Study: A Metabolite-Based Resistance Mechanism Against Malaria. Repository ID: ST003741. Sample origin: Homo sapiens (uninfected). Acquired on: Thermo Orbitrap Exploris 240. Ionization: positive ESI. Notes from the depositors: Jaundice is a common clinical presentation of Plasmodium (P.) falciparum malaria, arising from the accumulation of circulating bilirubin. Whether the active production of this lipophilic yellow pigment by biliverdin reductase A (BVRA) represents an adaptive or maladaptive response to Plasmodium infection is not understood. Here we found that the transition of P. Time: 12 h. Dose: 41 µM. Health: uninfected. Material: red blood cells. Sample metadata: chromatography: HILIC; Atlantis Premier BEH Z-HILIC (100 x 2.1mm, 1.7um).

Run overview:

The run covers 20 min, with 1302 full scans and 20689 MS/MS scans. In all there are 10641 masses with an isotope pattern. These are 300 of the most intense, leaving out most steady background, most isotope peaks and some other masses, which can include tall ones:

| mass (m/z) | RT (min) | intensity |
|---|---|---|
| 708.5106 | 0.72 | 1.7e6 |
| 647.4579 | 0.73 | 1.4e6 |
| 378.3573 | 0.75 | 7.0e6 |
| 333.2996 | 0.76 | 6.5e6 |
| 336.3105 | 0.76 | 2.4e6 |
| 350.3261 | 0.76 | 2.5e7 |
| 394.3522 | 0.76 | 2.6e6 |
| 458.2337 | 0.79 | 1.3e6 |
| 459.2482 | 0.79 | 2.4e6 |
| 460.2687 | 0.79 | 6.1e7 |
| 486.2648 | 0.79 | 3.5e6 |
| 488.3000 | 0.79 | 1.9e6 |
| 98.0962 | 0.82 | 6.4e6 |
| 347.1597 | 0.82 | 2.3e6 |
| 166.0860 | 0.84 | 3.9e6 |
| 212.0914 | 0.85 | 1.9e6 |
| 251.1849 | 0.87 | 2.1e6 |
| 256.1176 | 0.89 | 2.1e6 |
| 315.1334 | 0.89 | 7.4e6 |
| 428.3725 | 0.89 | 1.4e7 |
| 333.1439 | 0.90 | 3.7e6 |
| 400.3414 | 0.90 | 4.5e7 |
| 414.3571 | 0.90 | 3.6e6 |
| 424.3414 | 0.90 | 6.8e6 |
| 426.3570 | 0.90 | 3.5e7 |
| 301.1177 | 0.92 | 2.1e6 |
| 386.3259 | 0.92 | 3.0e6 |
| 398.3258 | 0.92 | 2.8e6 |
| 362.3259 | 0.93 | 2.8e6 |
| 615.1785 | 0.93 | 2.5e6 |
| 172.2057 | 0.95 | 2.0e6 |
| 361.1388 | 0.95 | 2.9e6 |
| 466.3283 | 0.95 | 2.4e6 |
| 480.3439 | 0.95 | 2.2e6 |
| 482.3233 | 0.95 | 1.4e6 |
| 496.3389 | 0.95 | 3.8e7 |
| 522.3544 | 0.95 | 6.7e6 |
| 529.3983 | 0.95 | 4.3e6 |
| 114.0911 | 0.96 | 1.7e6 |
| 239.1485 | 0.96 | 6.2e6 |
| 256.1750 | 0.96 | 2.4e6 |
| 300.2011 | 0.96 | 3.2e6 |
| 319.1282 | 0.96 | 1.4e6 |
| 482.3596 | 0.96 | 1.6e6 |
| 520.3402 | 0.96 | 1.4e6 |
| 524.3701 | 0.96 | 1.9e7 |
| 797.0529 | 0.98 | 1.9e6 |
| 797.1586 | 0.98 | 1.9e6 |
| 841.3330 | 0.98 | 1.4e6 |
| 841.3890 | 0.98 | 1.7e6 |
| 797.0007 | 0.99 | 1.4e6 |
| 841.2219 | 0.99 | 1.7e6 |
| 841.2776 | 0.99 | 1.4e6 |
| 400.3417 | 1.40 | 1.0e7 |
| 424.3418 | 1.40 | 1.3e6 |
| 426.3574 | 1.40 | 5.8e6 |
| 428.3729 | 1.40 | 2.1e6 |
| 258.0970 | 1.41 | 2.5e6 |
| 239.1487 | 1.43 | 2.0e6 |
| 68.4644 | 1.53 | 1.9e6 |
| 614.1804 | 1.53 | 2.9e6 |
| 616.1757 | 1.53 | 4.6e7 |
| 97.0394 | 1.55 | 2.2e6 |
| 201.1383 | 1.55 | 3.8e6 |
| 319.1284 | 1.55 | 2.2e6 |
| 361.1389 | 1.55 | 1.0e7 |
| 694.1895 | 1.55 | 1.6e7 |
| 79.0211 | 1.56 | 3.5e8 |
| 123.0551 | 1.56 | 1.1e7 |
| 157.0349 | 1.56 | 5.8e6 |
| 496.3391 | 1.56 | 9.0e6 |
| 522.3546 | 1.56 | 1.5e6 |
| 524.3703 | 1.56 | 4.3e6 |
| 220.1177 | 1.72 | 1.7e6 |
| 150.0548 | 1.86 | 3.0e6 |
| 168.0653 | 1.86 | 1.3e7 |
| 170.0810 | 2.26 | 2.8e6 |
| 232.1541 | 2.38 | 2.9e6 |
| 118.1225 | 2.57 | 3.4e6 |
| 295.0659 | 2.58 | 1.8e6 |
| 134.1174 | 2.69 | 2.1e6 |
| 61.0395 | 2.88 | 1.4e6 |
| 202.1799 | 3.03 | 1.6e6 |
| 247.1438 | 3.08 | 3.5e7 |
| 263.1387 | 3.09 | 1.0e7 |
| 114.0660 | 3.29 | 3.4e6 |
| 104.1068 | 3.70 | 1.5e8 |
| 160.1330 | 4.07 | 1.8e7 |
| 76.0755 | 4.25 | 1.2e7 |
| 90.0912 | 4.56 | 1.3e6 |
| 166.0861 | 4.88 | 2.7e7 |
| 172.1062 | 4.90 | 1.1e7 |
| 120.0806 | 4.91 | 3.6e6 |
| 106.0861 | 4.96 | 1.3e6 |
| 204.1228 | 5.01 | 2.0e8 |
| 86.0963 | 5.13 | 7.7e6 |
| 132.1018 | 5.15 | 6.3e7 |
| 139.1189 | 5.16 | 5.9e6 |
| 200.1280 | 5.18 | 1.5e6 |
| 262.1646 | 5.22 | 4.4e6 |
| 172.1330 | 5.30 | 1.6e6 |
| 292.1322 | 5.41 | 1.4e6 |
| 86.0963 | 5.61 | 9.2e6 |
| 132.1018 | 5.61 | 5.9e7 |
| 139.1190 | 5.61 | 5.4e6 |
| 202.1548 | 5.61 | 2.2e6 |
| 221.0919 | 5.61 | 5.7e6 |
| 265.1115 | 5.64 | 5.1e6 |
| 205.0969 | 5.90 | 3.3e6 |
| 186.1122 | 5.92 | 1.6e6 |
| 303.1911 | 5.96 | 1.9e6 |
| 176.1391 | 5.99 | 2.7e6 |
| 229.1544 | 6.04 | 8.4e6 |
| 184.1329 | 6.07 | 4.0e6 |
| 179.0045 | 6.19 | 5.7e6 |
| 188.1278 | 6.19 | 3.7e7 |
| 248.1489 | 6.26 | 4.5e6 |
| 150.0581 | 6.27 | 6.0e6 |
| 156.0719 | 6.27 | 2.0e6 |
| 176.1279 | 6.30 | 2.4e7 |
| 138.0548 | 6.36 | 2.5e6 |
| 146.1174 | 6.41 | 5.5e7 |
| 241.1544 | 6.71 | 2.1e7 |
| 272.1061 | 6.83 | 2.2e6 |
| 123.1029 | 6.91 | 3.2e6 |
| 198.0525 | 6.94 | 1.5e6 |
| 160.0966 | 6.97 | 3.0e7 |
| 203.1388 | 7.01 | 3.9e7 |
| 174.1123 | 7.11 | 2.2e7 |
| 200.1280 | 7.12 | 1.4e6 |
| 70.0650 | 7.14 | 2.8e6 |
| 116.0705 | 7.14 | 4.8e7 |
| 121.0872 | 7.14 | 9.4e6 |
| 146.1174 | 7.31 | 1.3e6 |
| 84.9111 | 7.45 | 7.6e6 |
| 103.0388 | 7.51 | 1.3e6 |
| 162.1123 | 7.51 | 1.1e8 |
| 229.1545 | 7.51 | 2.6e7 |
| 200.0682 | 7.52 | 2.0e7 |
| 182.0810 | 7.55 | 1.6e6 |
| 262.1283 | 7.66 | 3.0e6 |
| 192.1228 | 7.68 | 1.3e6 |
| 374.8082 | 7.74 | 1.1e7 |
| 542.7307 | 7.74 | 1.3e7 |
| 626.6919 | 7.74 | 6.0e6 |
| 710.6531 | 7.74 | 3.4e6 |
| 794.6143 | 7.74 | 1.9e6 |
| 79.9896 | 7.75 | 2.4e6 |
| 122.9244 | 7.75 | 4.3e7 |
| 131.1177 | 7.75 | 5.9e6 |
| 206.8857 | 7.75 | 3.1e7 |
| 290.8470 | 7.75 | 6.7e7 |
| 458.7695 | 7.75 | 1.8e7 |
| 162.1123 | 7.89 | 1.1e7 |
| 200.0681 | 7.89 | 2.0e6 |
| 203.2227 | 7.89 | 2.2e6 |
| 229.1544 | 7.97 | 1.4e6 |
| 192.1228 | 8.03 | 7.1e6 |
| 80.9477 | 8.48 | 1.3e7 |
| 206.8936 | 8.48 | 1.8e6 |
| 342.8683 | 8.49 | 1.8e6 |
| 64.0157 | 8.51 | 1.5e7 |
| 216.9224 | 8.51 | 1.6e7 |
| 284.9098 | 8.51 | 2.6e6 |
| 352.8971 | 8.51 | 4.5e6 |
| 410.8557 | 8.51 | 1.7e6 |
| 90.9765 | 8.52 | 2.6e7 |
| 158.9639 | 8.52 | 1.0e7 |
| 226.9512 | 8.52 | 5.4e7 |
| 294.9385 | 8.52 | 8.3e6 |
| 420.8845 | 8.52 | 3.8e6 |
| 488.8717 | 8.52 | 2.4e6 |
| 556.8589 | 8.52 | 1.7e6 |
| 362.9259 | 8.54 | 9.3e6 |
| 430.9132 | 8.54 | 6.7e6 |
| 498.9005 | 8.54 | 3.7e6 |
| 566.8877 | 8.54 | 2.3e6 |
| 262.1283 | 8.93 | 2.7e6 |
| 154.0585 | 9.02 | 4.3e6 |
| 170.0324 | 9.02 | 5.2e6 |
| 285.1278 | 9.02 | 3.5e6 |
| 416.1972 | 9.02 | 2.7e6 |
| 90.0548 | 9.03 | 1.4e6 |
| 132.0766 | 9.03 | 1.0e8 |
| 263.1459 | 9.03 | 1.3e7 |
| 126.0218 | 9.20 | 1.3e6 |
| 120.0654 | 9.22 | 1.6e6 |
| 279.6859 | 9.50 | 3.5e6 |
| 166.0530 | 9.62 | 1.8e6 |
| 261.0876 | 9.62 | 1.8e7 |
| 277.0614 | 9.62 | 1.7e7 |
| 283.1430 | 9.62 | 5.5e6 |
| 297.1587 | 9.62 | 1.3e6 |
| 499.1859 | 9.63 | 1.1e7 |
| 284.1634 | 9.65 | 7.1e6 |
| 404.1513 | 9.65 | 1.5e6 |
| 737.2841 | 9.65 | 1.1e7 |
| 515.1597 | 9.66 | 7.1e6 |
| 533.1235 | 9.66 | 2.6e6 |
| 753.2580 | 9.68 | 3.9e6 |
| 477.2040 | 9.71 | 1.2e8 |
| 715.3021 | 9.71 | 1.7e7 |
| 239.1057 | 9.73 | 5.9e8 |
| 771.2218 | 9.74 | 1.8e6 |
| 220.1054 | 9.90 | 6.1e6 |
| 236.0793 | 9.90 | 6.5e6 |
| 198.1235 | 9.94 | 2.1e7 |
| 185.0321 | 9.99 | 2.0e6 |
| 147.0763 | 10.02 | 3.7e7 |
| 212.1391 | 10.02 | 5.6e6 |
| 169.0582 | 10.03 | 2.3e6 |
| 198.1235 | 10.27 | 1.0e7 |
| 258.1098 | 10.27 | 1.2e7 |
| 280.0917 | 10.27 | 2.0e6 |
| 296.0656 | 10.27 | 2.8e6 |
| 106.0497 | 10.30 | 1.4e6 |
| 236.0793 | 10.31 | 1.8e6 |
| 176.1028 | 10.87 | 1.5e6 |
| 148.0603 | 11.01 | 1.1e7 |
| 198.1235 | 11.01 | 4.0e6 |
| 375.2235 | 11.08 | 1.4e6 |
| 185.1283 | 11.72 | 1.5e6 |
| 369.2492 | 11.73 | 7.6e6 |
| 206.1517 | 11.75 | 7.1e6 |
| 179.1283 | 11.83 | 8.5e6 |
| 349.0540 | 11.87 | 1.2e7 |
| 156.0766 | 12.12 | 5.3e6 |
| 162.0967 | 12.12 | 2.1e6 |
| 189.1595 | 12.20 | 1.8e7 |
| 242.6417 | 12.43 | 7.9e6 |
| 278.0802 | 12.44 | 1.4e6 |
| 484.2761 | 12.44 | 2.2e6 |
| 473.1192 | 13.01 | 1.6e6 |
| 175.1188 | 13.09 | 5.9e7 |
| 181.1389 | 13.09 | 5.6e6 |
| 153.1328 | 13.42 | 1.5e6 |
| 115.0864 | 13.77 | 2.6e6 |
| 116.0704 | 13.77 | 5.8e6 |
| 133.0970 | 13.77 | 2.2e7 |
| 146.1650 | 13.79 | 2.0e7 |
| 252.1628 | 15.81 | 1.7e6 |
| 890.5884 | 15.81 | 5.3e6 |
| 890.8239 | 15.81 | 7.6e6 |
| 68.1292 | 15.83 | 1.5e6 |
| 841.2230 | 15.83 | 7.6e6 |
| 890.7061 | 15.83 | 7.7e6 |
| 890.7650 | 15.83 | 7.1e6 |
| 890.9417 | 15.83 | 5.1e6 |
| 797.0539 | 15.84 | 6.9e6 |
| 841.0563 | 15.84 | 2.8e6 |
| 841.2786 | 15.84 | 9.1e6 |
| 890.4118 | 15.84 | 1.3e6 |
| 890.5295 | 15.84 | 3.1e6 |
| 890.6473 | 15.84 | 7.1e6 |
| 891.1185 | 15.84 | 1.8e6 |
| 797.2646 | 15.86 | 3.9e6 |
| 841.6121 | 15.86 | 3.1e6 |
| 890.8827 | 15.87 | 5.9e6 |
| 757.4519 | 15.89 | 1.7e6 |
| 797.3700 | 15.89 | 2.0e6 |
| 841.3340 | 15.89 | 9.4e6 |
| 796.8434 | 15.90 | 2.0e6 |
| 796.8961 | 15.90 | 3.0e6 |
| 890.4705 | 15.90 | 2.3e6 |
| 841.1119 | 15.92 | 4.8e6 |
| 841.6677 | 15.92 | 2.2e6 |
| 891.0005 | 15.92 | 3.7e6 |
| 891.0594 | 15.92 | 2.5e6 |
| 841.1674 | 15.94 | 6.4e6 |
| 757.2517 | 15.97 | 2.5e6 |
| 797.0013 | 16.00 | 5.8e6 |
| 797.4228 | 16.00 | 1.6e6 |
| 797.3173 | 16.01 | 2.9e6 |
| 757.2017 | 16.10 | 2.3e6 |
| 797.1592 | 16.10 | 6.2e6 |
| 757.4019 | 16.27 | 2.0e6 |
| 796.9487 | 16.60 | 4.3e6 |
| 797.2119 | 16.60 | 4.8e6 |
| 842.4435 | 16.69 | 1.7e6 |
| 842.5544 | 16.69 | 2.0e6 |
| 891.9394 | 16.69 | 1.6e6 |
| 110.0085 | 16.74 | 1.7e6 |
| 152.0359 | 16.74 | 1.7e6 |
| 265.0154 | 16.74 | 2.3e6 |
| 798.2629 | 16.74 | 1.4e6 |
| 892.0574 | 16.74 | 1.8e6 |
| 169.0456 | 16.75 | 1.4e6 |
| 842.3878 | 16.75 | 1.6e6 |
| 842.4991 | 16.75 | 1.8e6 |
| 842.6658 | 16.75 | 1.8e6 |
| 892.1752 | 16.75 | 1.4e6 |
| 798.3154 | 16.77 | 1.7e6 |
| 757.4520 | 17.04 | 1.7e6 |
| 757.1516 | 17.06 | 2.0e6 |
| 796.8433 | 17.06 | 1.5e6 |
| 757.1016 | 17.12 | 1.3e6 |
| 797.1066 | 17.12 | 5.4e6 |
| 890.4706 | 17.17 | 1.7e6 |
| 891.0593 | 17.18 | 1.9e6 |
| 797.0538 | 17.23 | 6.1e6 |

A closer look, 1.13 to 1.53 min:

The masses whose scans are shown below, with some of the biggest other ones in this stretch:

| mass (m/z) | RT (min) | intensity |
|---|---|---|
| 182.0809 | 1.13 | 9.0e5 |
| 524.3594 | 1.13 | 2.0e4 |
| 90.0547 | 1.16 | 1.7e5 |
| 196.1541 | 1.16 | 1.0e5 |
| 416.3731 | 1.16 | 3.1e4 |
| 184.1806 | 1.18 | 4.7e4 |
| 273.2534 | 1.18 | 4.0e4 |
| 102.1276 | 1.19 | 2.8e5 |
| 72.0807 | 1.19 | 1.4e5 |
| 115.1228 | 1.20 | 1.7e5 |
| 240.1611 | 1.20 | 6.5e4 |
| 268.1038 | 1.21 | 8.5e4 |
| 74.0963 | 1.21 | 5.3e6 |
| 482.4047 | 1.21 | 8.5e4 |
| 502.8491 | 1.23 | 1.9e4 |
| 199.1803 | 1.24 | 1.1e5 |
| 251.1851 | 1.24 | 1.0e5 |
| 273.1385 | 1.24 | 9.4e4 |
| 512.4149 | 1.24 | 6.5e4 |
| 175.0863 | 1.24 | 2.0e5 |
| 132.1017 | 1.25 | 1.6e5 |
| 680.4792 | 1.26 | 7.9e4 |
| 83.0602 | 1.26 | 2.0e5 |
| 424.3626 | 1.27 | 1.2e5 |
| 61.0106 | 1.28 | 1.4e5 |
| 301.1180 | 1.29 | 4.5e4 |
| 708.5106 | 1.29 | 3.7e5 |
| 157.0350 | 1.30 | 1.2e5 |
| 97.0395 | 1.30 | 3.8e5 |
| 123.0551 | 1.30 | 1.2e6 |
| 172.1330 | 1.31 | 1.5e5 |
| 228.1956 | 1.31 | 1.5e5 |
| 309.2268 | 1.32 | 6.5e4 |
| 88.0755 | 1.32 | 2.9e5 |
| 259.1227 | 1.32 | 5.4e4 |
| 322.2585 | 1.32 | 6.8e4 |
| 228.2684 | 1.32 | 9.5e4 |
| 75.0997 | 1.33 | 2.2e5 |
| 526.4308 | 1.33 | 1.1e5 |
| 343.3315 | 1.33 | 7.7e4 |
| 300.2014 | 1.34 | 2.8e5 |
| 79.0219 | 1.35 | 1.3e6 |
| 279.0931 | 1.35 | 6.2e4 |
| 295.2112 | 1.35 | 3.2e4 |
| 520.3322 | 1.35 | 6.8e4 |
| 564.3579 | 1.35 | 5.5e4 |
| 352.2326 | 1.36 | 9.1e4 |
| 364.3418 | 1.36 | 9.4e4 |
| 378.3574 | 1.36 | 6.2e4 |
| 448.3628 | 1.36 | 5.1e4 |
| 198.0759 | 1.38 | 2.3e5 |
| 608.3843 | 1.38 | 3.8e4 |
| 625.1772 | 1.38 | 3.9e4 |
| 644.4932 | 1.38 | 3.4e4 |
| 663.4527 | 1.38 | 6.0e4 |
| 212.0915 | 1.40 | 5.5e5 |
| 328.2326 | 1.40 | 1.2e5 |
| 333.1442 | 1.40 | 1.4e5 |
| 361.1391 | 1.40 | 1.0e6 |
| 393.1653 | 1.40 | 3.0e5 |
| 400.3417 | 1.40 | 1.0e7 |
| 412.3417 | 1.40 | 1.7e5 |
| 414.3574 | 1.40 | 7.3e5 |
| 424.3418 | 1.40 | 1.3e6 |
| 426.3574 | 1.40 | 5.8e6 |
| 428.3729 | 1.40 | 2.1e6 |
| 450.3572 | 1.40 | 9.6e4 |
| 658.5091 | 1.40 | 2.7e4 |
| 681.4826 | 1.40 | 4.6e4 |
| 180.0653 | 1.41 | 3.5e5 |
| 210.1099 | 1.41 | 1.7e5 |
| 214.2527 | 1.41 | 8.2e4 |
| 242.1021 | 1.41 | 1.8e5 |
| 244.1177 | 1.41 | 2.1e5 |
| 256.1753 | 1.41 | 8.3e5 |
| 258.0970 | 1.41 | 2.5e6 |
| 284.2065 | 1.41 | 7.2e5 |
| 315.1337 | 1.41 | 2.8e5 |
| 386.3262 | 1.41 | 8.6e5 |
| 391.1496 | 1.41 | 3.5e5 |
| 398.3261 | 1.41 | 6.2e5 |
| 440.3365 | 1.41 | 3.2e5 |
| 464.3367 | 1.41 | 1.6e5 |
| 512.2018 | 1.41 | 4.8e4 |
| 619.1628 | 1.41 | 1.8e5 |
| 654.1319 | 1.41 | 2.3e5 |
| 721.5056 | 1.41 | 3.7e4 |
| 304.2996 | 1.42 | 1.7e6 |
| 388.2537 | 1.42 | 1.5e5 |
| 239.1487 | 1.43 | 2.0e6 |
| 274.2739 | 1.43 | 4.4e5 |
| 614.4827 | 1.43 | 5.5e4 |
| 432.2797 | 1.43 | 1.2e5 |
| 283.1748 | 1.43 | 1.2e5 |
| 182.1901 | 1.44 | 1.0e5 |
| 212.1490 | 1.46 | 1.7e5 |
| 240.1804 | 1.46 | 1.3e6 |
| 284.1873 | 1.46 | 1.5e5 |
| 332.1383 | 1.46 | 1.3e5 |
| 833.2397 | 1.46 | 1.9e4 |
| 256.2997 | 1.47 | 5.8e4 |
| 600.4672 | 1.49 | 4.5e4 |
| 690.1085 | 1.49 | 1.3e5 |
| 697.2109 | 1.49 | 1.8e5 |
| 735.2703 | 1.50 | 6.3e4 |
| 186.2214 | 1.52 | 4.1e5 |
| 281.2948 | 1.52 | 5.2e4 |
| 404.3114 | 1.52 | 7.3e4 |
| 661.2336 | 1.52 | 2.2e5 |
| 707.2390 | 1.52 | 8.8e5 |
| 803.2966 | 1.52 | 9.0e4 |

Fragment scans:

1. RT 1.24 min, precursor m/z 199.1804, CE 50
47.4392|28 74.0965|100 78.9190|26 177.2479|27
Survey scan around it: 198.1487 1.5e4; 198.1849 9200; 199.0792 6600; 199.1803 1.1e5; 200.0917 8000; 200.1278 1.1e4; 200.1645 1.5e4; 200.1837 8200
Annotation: C11H23N2O+; most likely C11H22N2O as [M+H]+. No structure assigned. A better scan would help confirm this. Estimated probability 0.79.
Fragment ions:
m/z 74.0965 C4H12N+ (C7H11NO lost)
Ranked candidates for C11H22N2O [M+H]+:
3-cyclohexyl-1,1-diethylurea, CCN(CC)C(=O)NC1CCCCC1 (0.34)
other (0.66)

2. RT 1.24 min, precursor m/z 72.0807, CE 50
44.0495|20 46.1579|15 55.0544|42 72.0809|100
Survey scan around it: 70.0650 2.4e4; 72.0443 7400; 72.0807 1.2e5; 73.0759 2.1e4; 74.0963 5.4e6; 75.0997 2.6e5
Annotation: C4H10N+; most likely C4H9N as [M+H]+. No structure assigned. Estimated probability 0.88.
Fragment ions:
m/z 44.0495 C2H6N+ (C2H4 lost)
m/z 55.0544 C4H7+ (NH3 lost)
m/z 72.0809 C4H10N+ (precursor)
Ranked candidates:
Pyrrolidine, C1CCNC1 as [M+H]+ (0.22)
1-aminobutan-2-ol, CCC(O)CN as [M+H-H2O]+ (0.03)
other (0.75)

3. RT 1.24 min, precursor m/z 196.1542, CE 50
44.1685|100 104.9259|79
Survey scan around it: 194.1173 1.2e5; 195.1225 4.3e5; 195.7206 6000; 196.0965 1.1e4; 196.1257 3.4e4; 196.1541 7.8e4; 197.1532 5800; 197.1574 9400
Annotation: Ion formula C8H22NO4+; adduct and structure open. A better scan would help confirm this. Much of the strong signal is not assigned to this ion.

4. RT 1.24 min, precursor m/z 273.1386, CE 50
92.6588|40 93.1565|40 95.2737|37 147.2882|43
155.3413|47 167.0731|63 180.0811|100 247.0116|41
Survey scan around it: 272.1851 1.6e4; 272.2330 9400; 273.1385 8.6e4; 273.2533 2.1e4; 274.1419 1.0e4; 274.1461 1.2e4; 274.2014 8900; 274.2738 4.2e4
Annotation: Ion formula C19H17N2+; adduct and structure open. A better scan would help confirm this. Much of the strong signal is not assigned to this ion.

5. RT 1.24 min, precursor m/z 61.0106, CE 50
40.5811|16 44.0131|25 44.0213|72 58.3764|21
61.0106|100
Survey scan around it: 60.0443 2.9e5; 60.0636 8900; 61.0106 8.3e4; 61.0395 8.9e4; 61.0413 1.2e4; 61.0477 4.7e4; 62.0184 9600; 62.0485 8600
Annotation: Best ion formula, uncertain: C2H5S+. This ion alone may not settle the call. The spectrum may be mixed.

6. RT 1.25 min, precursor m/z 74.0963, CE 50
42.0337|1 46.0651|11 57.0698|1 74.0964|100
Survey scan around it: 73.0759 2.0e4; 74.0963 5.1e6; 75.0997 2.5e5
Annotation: Ion formula C4H12N+; adduct and structure open. Estimated probability 1.00. Likely class: Organonitrogen compounds. Possibly formed in the source.
Fragment ions:
m/z 46.0651 C2H8N+ (C2H4 lost)
m/z 57.0698 C4H9+ (NH3 lost)
m/z 74.0964 C4H12N+ (precursor)

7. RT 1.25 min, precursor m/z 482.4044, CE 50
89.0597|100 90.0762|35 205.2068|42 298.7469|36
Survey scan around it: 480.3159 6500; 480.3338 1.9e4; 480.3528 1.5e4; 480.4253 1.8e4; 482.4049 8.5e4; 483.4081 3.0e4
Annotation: Best ion formula, uncertain: C25H56NO7+. A better scan would help confirm this.

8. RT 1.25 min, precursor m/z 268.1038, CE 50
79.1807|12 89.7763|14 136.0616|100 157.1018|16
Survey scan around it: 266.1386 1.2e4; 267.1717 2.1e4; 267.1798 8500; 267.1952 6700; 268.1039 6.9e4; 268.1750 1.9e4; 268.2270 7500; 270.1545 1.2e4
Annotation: Ion formula C10H14N5O4+; adduct and structure open. A better scan would help confirm this. Estimated probability 0.92.
Fragment ions:
m/z 136.0616 C5H6N5+ (C5H8O4 lost)
Ranked candidates for C10H13N5O4 [M+H]+:
2-(hydroxymethyl)-5-(2-imino-1H-purin-9-yl)oxolane-3,4-diol, N=c1nc2c(c[nH]1)ncn2C1OC(CO)C(O)C1O (0.12)
Adenosine, Nc1ncnc2c1ncn2C1OC(CO)C(O)C1O (0.05)
2-(6-aminopurin-9-yl)oxane-3,4,5-triol, Nc1ncnc2c1ncn2C1OCC(O)C(O)C1O (0.04)
other (0.79)

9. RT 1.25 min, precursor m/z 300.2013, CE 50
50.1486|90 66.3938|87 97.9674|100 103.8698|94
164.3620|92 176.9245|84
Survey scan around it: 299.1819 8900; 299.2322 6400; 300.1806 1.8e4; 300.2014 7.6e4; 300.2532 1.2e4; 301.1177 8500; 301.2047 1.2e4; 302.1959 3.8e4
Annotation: Best ion formula, uncertain: C12H30NO7+. A better scan would help confirm this. Much of the strong signal is not assigned to this ion.

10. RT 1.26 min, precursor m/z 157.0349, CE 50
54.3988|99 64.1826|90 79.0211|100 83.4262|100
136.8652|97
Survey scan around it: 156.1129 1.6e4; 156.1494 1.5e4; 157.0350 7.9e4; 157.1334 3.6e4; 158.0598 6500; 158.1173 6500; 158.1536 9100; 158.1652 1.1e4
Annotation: Best ion formula, uncertain: C4H13O2S2+. This ion alone may not settle the call. Much of the strong signal is not assigned to this ion.

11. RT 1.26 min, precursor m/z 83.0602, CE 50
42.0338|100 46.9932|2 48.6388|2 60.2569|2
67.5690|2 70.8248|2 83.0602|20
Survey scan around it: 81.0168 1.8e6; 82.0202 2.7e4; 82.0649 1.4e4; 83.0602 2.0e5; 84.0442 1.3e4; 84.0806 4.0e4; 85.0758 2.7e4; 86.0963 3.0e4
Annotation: Ion formula C4H7N2+; adduct and structure open. A better scan would help confirm this. Estimated probability 0.97.
Fragment ions:
m/z 42.0338 C2H4N+ (C2H3N lost)
m/z 83.0602 C4H7N2+ (precursor)

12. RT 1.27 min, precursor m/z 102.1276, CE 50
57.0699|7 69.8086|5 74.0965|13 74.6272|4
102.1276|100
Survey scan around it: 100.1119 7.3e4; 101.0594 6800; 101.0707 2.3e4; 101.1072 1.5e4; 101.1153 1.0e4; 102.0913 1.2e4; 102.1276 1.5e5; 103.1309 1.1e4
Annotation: C6H16N+; most likely C6H15N as [M+H]+. No structure assigned. Estimated probability 0.88. Likely class: Organonitrogen compounds. A better scan would help confirm this.
Fragment ions:
m/z 57.0699 C4H9+ (C2H7N lost)
m/z 74.0965 C4H12N+ (C2H4 lost)
m/z 102.1276 C6H16N+ (precursor)
Ranked candidates for C6H15N [M+H]+:
Triethylamine, CCN(CC)CC (0.44)
hexylamine, CCCCCCN (0.06)
1,3-Dimethylbutylamine, CC(C)CC(C)N (0.03)
other (0.47)

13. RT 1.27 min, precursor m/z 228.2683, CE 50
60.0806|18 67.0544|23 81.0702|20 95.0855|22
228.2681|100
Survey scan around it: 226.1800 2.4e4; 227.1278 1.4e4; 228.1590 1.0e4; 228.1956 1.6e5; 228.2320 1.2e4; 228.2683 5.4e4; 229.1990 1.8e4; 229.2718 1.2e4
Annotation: Ion formula C15H34N+; adduct and structure open. The spectrum may be mixed.

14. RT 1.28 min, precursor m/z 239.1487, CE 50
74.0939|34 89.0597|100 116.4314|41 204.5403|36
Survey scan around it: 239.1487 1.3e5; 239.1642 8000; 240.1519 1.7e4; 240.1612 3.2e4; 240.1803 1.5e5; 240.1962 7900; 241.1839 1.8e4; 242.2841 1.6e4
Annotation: Ion formula C10H23O6+; adduct and structure open. A better scan would help confirm this. Much of the strong signal is not assigned to this ion.

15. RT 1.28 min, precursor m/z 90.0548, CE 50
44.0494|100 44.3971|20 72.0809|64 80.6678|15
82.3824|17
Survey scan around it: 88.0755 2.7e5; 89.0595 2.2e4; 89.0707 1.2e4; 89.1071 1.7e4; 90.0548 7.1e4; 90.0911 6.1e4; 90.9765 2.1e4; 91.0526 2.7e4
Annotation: C3H8NO2+; most likely C3H7NO2 as [M+H]+. No structure assigned.

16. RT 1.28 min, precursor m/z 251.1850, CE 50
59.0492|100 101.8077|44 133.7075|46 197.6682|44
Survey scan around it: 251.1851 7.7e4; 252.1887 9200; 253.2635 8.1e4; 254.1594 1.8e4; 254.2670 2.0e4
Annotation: Ion formula C12H27O5+; adduct and structure open. A better scan would help confirm this. Much of the strong signal is not assigned to this ion.

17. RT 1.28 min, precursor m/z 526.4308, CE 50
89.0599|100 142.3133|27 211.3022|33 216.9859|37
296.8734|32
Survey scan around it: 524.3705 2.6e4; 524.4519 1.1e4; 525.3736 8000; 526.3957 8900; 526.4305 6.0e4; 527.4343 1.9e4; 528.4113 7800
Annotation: Best ion formula, uncertain: C27H60NO8+. A better scan would help confirm this.

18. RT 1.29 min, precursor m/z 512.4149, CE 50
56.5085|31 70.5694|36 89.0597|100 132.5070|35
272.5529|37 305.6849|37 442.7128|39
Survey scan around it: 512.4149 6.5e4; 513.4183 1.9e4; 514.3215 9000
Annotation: Best ion formula, uncertain: C26H58NO8+. Much of the strong signal is not assigned to this ion.

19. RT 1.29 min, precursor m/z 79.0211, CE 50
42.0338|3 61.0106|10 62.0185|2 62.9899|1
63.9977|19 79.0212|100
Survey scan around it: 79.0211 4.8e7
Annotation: Likely Dimethyl sulfoxide, C[S+](C)[O-] (C2H6OS, [M+H]+). Estimated probability 0.89.
Fragment ions:
m/z 61.0106 C2H5S+ (H2O lost)
m/z 62.9899 CH3OS+ (CH4 lost)
m/z 79.0212 C2H7OS+ (precursor)
Ranked candidates for C2H6OS [M+H]+:
Dimethyl sulfoxide, C[S+](C)[O-] (0.89)
other (0.11)

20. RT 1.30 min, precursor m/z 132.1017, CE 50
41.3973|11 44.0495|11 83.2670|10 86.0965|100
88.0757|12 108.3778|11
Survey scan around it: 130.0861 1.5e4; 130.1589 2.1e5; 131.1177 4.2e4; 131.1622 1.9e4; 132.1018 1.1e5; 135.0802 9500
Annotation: C6H14NO2+; most likely C6H13NO2 as [M+H]+. No structure assigned. Estimated probability 0.95. Likely class: Carboxylic acids and derivatives.
Fragment ions:
m/z 44.0495 C2H6N+ (C4H8O2 lost)
m/z 86.0965 C5H12N+ (CH2O2 lost)
m/z 88.0757 C4H10NO+ (C2H4O lost)
Ranked candidates for C6H13NO2 [M+H]+:
Leucine, CC(C)CC(N)C(=O)O (0.34)
Isoleucine, CCC(C)C(N)C(=O)O (0.04)
other (0.62)

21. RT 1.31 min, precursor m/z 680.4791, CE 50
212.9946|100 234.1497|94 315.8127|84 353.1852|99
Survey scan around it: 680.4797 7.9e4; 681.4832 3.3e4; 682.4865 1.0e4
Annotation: Best ion formula, uncertain: C42H67NO4P+. This ion alone may not settle the call.

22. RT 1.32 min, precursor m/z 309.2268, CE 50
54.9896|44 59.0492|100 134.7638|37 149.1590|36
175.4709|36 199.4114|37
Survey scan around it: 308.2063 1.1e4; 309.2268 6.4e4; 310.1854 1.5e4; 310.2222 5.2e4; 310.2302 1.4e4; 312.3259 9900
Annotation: Best ion formula, uncertain: C15H33O6+. Much of the strong signal is not assigned to this ion.

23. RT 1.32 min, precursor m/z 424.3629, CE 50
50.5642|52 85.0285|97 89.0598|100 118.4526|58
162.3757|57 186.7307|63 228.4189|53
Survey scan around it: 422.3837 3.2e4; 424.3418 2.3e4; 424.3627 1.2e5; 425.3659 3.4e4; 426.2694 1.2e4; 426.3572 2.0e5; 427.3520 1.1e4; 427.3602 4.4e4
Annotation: Best ion formula, uncertain: C22H50NO6+. A better scan would help confirm this. Much of the strong signal is not assigned to this ion.

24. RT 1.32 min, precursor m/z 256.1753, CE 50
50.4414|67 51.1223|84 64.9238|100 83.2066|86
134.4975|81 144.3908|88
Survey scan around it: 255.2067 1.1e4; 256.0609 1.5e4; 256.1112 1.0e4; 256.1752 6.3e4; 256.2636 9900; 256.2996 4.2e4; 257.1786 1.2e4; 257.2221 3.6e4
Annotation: Ion formula C10H26NO6+; adduct and structure open. This ion alone may not settle the call. Much of the strong signal is not assigned to this ion. The spectrum may be mixed.

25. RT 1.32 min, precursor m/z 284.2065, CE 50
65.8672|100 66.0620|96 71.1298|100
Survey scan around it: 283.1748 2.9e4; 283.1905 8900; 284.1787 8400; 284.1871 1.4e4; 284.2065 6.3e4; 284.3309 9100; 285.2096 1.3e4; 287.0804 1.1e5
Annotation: Best ion formula, uncertain: C12H30NO6+. A better scan would help confirm this. Much of the strong signal is not assigned to this ion.

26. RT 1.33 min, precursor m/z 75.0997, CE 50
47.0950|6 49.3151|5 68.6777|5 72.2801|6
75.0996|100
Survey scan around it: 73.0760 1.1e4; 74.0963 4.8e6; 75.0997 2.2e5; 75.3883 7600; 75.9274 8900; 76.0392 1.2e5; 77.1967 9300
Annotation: Ion formula C4H12N+; adduct and structure open. What was isolated is the M+1 isotope of that ion.

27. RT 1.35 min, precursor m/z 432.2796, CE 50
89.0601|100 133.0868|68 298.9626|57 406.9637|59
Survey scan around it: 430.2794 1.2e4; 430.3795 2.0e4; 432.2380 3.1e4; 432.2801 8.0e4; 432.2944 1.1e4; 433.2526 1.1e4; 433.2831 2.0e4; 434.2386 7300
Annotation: Ion formula C18H42NO10+; adduct and structure open. Estimated probability 0.93.
Fragment ions:
m/z 89.0601 C4H9O2+
m/z 133.0868 C6H13O3+

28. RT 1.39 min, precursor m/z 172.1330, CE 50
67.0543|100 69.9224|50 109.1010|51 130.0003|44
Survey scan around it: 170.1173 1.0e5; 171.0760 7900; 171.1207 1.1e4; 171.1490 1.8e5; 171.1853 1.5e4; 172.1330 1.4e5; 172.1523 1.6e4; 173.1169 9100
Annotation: Ion formula C9H18NO2+; adduct and structure open. Estimated probability 0.99.
Fragment ions:
m/z 67.0543 C5H7+ (C4H11NO2 lost)
m/z 109.1010 C8H13+ (CH5NO2 lost)

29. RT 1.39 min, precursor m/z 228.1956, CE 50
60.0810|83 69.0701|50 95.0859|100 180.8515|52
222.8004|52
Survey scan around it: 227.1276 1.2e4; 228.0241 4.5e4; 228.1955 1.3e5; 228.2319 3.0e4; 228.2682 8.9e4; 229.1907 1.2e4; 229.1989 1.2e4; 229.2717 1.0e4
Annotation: Ion formula C13H26NO2+; adduct and structure open. Estimated probability 0.98.
Fragment ions:
m/z 60.0810 C3H10N+ (C10H16O2 lost)
m/z 69.0701 C5H9+ (C8H17NO2 lost)
m/z 95.0859 C7H11+ (C6H15NO2 lost)

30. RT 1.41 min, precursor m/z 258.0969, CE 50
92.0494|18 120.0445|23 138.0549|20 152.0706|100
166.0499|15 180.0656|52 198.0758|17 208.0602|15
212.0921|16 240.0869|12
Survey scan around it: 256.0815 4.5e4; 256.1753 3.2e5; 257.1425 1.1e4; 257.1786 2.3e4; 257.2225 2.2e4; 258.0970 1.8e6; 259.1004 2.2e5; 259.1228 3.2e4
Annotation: C11H16NO6+; most likely C11H15NO6 as [M+H]+. No structure assigned. Estimated probability 0.98.
Fragment ions:
m/z 92.0494 C6H6N+ (C5H10O6 lost)
m/z 120.0445 C7H6NO+ (C4H10O5 lost)
m/z 138.0549 C7H8NO2+ (C4H8O4 lost)
m/z 152.0706 C8H10NO2+ (C3H6O4 lost)
m/z 166.0499 C8H8NO3+ (C3H8O3 lost)
m/z 180.0656 C9H10NO3+ (C2H6O3 lost)
m/z 198.0758 C9H12NO4+ (C2H4O2 lost)
m/z 208.0602 C10H10NO4+
m/z 212.0921 C10H14NO4+ (CH2O2 lost)
m/z 240.0869 C11H14NO5+ (H2O lost)
Ranked candidates for C11H15NO6 [M+H]+:
COC(=O)CCC(C#N)(CCC(=O)O)C(=O)OC (in silico) (0.09)
COC(=O)C(CC(=O)O)C1N=CCCC1C(=O)O (0.05)
COC(=O)C1C(C(=O)O)C2CCC1N2C(=O)OC (0.03)
other (0.83)

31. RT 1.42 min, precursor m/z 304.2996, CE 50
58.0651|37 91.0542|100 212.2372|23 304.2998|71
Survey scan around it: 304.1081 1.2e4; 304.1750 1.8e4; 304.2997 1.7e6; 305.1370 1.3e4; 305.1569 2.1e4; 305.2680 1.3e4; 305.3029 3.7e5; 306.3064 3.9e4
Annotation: Ion formula C21H38N+; adduct and structure open. Estimated probability 1.00.
Fragment ions:
m/z 58.0651 C3H8N+
m/z 91.0542 C7H7+
m/z 212.2372 C14H30N+ (C7H8 lost)
m/z 304.2998 C21H38N+ (precursor)

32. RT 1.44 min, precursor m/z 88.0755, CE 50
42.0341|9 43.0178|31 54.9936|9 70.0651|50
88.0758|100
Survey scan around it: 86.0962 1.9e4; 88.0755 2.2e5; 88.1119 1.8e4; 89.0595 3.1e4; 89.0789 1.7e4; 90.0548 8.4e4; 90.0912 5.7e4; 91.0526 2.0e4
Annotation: C4H10NO+; most likely C4H9NO as [M+H]+. No structure assigned. Estimated probability 0.92.
Fragment ions:
m/z 42.0341 C2H4N+ (C2H6O lost)
m/z 43.0178 C2H3O+ (C2H7N lost)
m/z 70.0651 C4H8N+ (H2O lost)
m/z 88.0758 C4H10NO+ (precursor)
Ranked candidates for C4H9NO [M+H]+:
Dimethylacetamide, CC(=O)N(C)C (0.07)
N-ethylacetamide, CCNC(C)=O (0.06)
2-(1-Aziridinyl)ethanol, OCCN1CC1 (0.04)
other (0.83)

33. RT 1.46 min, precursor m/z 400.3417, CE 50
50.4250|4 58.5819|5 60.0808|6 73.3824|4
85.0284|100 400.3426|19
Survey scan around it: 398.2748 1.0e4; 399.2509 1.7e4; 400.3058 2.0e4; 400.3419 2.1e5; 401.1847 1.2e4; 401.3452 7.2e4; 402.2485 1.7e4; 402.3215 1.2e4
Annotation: Ion formula C23H46NO4+; adduct and structure open. Estimated probability 0.99. Likely class: Fatty Acyls.
Fragment ions:
m/z 60.0808 C3H10N+
m/z 85.0284 C4H5O2+
m/z 400.3426 C23H46NO4+ (precursor)

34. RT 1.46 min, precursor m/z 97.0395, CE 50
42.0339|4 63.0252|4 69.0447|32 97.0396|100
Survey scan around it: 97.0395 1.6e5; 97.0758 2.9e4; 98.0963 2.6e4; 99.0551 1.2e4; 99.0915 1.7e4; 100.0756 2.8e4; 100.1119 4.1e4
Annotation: C4H5N2O+; most likely C4H4N2O as [M+H]+. No structure assigned. Estimated probability 0.98.
Fragment ions:
m/z 42.0339 C2H4N+ (C2HNO lost)
m/z 69.0447 C3H5N2+ (CO lost)
m/z 97.0396 C4H5N2O+ (precursor)
Ranked candidates for C4H4N2O [M+H]+:
1H-imidazole-5-carbaldehyde, O=Cc1cnc[nH]1 (0.12)
other (0.88)

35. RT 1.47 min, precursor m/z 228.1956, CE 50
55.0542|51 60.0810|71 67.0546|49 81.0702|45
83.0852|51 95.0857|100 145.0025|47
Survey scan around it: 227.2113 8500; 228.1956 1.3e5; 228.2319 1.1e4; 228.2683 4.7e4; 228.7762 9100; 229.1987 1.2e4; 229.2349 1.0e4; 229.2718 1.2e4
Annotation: Ion formula C13H26NO2+; adduct and structure open. Estimated probability 1.00.
Fragment ions:
m/z 55.0542 C4H7+ (C9H19NO2 lost)
m/z 60.0810 C3H10N+ (C10H16O2 lost)
m/z 67.0546 C5H7+ (C8H19NO2 lost)
m/z 81.0702 C6H9+ (C7H17NO2 lost)
m/z 83.0852 C6H11+ (C7H15NO2 lost)
m/z 95.0857 C7H11+ (C6H15NO2 lost)

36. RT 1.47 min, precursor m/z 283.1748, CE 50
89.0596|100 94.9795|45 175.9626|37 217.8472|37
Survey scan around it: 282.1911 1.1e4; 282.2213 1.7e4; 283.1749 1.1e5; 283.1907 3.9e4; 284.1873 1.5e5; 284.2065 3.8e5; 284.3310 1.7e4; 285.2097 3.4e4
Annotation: Best ion formula, uncertain: C12H27O7+. Much of the strong signal is not assigned to this ion.

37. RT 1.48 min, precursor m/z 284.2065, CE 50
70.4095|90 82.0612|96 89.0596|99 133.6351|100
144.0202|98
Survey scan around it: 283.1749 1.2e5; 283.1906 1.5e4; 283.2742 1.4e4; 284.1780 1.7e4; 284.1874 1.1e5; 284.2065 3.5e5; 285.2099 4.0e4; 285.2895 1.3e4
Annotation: Ion formula C12H30NO6+; adduct and structure open. A better scan would help confirm this.

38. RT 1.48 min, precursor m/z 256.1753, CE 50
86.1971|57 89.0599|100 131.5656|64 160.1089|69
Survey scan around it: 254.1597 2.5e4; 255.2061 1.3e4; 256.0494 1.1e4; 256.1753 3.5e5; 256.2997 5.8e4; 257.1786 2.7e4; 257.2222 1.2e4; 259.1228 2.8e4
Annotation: [M+NH4]+ of C10H22O6; best candidate, uncertain: pentaethylene glycol, OCCOCCOCCOCCOCCO. This ion alone may not settle the call. Estimated probability 0.60.
Fragment ions:
m/z 89.0599 C4H9O2+

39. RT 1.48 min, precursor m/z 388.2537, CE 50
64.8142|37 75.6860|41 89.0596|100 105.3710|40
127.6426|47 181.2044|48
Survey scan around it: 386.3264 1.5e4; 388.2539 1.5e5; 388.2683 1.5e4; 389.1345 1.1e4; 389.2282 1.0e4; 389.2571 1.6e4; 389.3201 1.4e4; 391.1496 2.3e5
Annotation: Ion formula C16H38NO9+; adduct and structure open. A better scan would help confirm this. Much of the strong signal is not assigned to this ion.

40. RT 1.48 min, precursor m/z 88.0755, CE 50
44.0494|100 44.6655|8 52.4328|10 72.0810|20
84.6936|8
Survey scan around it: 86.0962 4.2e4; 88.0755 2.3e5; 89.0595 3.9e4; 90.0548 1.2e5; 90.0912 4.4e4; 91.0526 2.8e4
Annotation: C4H10NO+; most likely C4H9NO as [M+H]+. No structure assigned. Estimated probability 0.85.
Fragment ions:
m/z 44.0494 C2H6N+ (C2H4O lost)

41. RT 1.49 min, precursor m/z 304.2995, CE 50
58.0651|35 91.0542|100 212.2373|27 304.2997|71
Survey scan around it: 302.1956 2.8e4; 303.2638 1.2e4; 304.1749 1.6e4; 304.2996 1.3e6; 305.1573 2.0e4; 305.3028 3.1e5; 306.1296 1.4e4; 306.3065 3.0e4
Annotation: Ion formula C21H38N+; adduct and structure open. Estimated probability 1.00.
Fragment ions:
m/z 58.0651 C3H8N+
m/z 91.0542 C7H7+
m/z 212.2373 C14H30N+ (C7H8 lost)
m/z 304.2997 C21H38N+ (precursor)

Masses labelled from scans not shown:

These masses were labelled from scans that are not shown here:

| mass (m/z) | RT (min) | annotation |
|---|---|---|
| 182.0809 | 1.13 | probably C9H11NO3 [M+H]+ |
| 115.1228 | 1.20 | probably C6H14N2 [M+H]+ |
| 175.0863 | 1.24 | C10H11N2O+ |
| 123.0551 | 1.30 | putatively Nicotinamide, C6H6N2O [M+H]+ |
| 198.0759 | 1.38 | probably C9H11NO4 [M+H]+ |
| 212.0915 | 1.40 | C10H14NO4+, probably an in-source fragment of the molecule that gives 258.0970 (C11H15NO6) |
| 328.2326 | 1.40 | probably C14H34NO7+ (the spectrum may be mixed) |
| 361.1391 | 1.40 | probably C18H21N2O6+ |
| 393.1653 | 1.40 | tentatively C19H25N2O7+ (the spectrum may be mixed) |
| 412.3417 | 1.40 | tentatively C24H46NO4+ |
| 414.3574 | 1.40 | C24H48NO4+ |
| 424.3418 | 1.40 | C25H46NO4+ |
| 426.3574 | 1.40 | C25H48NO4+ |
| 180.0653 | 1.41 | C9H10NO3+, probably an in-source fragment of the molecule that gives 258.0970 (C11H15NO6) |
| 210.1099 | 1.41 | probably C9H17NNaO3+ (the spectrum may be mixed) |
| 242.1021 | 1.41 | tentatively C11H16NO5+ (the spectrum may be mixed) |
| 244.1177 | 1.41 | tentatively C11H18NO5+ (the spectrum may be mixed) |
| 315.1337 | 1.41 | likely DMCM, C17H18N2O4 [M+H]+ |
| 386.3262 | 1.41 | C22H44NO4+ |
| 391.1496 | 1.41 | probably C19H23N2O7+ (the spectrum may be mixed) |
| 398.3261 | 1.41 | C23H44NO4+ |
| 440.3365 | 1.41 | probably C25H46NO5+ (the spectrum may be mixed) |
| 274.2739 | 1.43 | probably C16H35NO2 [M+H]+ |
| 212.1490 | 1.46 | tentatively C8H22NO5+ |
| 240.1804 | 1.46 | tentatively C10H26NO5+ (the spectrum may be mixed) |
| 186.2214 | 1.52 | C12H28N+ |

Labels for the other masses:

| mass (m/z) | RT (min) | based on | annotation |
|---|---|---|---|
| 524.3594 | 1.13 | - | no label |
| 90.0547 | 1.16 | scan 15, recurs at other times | probably C3H7NO2 [M+H]+ (perhaps background, or a peak's tail) |
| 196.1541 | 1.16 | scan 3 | probably C8H22NO4+ (the spectrum may be mixed) |
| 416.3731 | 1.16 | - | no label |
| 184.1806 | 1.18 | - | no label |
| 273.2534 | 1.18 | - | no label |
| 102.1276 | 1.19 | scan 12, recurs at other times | probably C6H15N [M+H]+ (perhaps background, or a peak's tail) |
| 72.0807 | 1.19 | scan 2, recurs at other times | probably C4H9N [M+H]+ (perhaps background, or a peak's tail) |
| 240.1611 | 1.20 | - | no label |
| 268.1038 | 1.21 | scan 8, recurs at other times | probably C10H14N5O4+ (perhaps background, or a peak's tail) |
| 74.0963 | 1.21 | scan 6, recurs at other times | C4H12N+ (perhaps background, or a peak's tail) |
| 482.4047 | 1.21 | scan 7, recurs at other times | tentatively C25H56NO7+ (perhaps background, or a peak's tail) |
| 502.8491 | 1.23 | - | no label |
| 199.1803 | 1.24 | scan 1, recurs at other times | probably C11H22N2O [M+H]+ (perhaps background, or a peak's tail) |
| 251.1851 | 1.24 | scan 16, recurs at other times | probably C12H27O5+ (the spectrum may be mixed) (perhaps background, or a peak's tail) |
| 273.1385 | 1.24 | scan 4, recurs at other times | probably C19H17N2+ (the spectrum may be mixed) (perhaps background, or a peak's tail) |
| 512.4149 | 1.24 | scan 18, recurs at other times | tentatively C26H58NO8+ (the spectrum may be mixed) (perhaps background, or a peak's tail) |
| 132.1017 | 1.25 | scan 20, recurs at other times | probably C6H13NO2 [M+H]+ (perhaps background, or a peak's tail) |
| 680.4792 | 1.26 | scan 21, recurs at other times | tentatively C42H67NO4P+ (perhaps background, or a peak's tail) |
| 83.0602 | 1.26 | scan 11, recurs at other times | probably C4H7N2+ (perhaps background, or a peak's tail) |
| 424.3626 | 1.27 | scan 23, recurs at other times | tentatively C22H50NO6+ (the spectrum may be mixed) (perhaps background, or a peak's tail) |
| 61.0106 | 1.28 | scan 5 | tentatively C2H5S+ (the spectrum may be mixed) |
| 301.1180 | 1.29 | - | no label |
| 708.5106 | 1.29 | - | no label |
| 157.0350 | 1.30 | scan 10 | tentatively C4H13O2S2+ (the spectrum may be mixed) |
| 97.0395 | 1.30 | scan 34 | probably C4H4N2O [M+H]+ |
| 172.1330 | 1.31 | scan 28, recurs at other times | C9H18NO2+ (perhaps background, or a peak's tail) |
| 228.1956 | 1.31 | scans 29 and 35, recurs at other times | C13H26NO2+ (perhaps background, or a peak's tail) |
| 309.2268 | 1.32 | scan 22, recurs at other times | tentatively C15H33O6+ (the spectrum may be mixed) (perhaps background, or a peak's tail) |
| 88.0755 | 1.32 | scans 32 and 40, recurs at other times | probably C4H9NO [M+H]+ (perhaps background, or a peak's tail) |
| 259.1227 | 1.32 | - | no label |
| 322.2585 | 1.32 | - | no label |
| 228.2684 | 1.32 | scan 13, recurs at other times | probably C15H34N+ (the spectrum may be mixed) (perhaps background, or a peak's tail) |
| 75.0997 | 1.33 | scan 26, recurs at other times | perhaps an isotope peak of C4H12N+ (perhaps background, or a peak's tail) |
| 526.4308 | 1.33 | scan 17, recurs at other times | tentatively C27H60NO8+ (perhaps background, or a peak's tail) |
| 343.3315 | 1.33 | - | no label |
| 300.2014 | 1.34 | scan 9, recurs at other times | tentatively C12H30NO7+ (the spectrum may be mixed) (perhaps background, or a peak's tail) |
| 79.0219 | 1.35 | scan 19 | likely Dimethyl sulfoxide, C2H6OS [M+H]+, usually a lab contaminant |
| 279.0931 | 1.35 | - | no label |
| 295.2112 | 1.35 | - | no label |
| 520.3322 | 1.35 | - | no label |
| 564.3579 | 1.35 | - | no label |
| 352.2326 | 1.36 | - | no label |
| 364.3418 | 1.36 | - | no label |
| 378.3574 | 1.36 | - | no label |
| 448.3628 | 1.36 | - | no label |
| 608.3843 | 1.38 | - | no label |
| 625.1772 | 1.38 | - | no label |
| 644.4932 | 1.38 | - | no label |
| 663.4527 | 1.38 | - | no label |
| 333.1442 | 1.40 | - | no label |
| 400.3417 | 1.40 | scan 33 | C23H46NO4+ |
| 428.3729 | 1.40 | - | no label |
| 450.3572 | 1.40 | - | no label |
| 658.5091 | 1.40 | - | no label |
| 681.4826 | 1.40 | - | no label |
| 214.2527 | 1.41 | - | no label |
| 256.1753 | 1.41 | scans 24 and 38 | tentatively pentaethylene glycol, C10H22O6 [M+NH4]+, usually a lab contaminant |
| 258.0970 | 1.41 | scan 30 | probably C11H15NO6 [M+H]+ |
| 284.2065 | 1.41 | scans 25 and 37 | tentatively C12H30NO6+ (the spectrum may be mixed) |
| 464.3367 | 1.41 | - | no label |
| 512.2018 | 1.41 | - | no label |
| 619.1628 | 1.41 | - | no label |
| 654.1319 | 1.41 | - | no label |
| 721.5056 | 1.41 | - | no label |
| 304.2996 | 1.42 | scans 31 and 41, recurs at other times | C21H38N+ (perhaps background, or a peak's tail) |
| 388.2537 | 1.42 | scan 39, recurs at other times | probably C16H38NO9+ (the spectrum may be mixed) (perhaps background, or a peak's tail) |
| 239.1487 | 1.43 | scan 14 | probably C10H23O6+ (the spectrum may be mixed) |
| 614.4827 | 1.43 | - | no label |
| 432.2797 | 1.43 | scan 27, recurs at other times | C18H42NO10+ (perhaps background, or a peak's tail) |
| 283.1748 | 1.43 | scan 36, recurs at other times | tentatively C12H27O7+ (the spectrum may be mixed) (perhaps background, or a peak's tail) |
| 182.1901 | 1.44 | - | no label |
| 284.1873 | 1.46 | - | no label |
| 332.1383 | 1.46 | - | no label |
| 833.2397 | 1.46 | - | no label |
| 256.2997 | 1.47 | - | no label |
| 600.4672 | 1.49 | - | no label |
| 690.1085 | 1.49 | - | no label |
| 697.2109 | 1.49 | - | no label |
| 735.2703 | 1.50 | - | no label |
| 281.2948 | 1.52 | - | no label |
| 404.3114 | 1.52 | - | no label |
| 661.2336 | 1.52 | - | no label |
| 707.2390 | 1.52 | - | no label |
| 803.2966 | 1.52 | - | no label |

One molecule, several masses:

- At 1.41 min, 3 masses probably come from one molecule, C11H15NO6: 258.0970 [M+H]+, 180.0653 fragment and 212.0915 fragment.